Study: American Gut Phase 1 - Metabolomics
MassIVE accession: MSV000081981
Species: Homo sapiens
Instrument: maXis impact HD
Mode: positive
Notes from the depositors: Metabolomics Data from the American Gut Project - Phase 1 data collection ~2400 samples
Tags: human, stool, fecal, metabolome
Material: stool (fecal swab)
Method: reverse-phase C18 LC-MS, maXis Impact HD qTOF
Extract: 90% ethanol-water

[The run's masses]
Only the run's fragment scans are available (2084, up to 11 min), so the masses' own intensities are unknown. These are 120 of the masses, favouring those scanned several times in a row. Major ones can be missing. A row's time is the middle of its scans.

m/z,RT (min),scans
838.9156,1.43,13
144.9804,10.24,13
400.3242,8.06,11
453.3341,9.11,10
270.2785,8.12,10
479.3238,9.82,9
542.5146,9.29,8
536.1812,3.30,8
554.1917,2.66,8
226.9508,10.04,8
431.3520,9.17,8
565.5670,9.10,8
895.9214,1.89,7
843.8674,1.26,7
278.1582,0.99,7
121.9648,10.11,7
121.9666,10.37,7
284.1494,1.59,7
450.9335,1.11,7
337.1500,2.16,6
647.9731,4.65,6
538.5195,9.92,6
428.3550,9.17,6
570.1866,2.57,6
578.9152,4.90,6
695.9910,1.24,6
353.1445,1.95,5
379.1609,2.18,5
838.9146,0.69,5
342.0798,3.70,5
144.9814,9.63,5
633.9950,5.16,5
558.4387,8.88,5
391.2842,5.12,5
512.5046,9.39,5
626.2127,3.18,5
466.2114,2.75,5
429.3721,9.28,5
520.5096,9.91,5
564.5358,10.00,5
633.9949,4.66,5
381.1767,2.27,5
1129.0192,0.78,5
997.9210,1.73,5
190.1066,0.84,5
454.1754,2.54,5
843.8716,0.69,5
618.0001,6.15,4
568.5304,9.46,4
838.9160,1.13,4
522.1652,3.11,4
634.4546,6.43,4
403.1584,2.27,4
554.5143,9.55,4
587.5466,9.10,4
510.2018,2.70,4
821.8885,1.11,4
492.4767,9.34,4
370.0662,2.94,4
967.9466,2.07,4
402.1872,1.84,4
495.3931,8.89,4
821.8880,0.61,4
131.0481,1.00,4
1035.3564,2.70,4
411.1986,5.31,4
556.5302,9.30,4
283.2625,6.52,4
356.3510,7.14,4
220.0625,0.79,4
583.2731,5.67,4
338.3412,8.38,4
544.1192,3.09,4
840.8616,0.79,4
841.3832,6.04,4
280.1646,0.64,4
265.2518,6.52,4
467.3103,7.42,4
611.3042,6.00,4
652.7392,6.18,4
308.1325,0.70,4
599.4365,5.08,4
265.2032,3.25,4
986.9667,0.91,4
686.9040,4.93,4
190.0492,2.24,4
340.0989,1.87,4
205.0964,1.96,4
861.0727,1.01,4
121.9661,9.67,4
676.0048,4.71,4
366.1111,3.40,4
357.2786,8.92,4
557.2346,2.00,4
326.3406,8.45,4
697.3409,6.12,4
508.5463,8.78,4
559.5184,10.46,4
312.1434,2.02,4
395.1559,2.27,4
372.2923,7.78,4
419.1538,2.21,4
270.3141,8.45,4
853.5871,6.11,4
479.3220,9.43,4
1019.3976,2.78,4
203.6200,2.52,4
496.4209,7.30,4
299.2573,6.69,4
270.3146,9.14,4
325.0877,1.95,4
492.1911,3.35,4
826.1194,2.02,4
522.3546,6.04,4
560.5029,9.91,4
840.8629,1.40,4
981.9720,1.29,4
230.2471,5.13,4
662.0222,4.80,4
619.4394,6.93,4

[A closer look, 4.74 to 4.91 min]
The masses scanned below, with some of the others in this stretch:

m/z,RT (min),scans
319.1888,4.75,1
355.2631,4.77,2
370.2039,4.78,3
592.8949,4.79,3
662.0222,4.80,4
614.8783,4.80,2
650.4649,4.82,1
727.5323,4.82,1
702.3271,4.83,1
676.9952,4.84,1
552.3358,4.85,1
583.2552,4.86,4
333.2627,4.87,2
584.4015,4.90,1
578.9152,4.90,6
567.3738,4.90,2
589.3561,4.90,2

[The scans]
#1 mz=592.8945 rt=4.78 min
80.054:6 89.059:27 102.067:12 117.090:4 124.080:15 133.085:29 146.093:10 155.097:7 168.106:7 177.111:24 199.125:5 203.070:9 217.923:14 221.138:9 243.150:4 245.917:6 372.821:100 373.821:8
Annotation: Likely inorganic or metal-containing ion. This scan alone may not settle the call.

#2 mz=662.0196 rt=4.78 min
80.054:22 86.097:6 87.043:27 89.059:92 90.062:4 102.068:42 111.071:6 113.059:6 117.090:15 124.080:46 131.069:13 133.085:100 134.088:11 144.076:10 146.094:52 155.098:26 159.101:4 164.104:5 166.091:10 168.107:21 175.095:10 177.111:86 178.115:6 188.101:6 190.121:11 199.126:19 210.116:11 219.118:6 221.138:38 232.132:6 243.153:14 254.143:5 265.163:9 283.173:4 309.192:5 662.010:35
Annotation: Small ions: 144.076 C5H10N3O2+, 89.059 C4H9O2+, 87.043 C4H7O2+. Formula: undetermined. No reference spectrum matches.

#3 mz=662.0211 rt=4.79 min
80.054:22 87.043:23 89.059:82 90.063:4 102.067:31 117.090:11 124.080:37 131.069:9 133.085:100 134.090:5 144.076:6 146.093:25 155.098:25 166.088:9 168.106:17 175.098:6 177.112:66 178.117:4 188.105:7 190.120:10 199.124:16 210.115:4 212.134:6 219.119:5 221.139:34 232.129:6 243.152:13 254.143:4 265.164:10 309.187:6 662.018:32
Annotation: Small ions: 89.059 C4H9O2+, 87.043 C4H7O2+. Formula: undetermined. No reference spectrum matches.

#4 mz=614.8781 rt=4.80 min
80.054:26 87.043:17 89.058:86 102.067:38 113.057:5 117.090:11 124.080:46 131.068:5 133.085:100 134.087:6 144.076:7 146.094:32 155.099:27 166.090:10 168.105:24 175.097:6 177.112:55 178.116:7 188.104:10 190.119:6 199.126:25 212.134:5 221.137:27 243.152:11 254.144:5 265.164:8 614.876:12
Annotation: Small ions: 89.058 C4H9O2+, 87.043 C4H7O2+. Formula: undetermined. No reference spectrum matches.

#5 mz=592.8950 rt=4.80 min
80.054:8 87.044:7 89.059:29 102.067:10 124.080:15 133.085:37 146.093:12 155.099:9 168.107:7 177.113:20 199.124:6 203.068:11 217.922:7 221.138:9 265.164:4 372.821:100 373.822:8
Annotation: Likely inorganic or metal-containing ion. This scan alone may not settle the call.

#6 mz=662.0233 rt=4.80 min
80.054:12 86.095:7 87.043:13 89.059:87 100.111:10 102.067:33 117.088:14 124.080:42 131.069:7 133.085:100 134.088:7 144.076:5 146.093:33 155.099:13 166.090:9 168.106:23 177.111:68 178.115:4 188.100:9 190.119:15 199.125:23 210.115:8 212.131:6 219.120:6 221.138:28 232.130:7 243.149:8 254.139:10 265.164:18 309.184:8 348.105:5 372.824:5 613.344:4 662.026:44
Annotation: Small ions: 100.111 C6H14N+, 89.059 C4H9O2+, 87.043 C4H7O2+, 86.095 C5H12N+. Formula: undetermined. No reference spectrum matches.

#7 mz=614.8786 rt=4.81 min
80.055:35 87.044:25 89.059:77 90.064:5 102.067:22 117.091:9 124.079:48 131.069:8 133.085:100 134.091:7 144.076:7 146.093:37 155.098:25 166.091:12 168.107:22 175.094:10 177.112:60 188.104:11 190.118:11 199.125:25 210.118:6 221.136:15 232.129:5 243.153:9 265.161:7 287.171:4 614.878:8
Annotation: Small ions: 144.076 C5H10N3O2+, 117.091 C6H13O2+, 89.059 C4H9O2+, 87.044 C4H7O2+. Formula: undetermined. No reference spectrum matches.

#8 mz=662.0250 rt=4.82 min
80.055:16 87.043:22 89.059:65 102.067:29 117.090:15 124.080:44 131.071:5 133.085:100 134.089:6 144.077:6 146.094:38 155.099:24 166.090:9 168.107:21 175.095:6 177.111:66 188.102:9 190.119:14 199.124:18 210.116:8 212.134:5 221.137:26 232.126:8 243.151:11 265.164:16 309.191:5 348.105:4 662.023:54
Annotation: Small ions: 89.059 C4H9O2+, 87.043 C4H7O2+. Formula: undetermined. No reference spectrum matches.

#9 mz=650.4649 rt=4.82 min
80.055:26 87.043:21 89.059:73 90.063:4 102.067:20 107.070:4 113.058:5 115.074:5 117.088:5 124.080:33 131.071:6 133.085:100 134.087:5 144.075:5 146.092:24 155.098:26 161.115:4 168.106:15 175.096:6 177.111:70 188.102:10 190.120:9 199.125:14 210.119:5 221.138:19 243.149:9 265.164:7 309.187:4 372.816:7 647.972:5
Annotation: Small ions: 89.059 C4H9O2+, 87.043 C4H7O2+. Formula: undetermined. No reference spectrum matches.

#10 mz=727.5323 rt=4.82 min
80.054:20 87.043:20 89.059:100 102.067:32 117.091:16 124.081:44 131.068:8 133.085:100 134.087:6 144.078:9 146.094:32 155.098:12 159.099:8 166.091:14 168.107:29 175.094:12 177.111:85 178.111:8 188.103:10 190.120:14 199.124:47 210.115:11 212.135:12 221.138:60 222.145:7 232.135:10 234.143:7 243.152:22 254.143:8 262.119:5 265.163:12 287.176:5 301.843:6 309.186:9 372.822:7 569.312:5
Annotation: Small ions: 117.091 C6H13O2+, 89.059 C4H9O2+, 87.043 C4H7O2+. Formula: undetermined. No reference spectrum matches.

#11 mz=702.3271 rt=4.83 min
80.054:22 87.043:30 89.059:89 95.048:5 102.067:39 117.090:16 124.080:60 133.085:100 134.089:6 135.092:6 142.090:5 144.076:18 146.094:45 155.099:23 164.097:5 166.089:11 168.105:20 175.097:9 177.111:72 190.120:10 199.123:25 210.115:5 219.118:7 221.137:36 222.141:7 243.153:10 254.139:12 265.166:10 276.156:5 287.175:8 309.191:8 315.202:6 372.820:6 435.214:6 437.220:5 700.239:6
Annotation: Small ions: 144.076 C5H10N3O2+, 89.059 C4H9O2+, 87.043 C4H7O2+. Formula: undetermined. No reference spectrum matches.

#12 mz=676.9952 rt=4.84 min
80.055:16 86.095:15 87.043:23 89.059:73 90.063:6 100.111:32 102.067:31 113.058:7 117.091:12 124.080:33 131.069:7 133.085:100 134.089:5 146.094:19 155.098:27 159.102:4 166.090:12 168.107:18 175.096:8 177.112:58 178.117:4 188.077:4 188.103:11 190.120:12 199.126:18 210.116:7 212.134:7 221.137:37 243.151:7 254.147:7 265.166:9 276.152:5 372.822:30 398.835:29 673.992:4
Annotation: Small ions: 117.091 C6H13O2+, 100.111 C6H14N+, 89.059 C4H9O2+. Formula: undetermined. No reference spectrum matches.

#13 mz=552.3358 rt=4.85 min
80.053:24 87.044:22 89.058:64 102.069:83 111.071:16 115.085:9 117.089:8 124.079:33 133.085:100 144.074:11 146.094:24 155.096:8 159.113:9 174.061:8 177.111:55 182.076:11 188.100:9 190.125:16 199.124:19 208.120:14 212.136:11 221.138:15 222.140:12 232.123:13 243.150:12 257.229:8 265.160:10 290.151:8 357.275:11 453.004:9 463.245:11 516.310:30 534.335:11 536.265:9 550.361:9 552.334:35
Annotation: Best ion formula, uncertain: C33H46NO6+. This scan alone may not settle the call.

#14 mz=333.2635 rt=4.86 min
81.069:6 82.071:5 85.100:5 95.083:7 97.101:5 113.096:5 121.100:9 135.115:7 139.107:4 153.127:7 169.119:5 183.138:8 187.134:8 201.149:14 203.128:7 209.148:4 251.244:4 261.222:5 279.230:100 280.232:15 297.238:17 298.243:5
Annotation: The ion is C18H37O5+. This scan alone may not settle the call.
Chance of each structure for C18H36O5 [M+H]+: 0.09 Isophloionolic acid, O=C(O)CCCCCCCC(O)C(O)CCCCCCCCO; 0.04 9,10,13-trihydroxystearic acid, CCCCCC(O)CCC(O)C(O)CCCCCCCC(=O)O; 0.87 something else
Peak assignments: 81.069 C6H9+; 85.100 C6H13+; 97.101 C7H13+; 113.096 C7H13O+; 121.100 C9H13+; 153.127 C10H17O+; 203.128 C10H19O4+; 279.230 C18H31O2+ (loss of 3 H2O)

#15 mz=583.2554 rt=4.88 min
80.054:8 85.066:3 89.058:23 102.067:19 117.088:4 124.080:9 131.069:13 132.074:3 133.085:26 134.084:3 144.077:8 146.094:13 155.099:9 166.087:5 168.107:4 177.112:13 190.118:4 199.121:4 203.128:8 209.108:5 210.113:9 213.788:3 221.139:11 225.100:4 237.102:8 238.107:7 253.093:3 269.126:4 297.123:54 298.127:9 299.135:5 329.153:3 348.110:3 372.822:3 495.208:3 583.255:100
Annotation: Best ion formula, uncertain: C33H35N4O6+.
Peak assignments: 131.069 C6H11O3+; 190.118 C7H16N3O3+; 199.121 C13H15N2+; 203.128 C11H15N4+; 210.113 C11H16NO3+; 225.100 C14H13N2O+; 237.102 C15H13N2O+; 238.107 C12H16NO4+; 253.093 C10H13N4O4+; 269.126 C16H17N2O2+; 297.123 C17H17N2O3+; 329.153 C23H21O2+; 348.110 C23H14N3O+; 583.255 precursor

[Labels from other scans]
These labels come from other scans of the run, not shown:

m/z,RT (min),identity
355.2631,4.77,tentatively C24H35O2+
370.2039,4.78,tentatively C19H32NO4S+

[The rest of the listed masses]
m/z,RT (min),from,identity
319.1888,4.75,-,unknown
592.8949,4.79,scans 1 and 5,probably an inorganic or metal-containing ion
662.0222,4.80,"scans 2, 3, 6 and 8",unknown
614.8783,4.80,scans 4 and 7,unknown
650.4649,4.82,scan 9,unknown
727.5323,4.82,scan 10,unknown
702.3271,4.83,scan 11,unknown
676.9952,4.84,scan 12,unknown
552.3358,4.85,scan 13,tentatively C33H46NO6+
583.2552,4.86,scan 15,tentatively C33H35N4O6+
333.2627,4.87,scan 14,probably C18H37O5+
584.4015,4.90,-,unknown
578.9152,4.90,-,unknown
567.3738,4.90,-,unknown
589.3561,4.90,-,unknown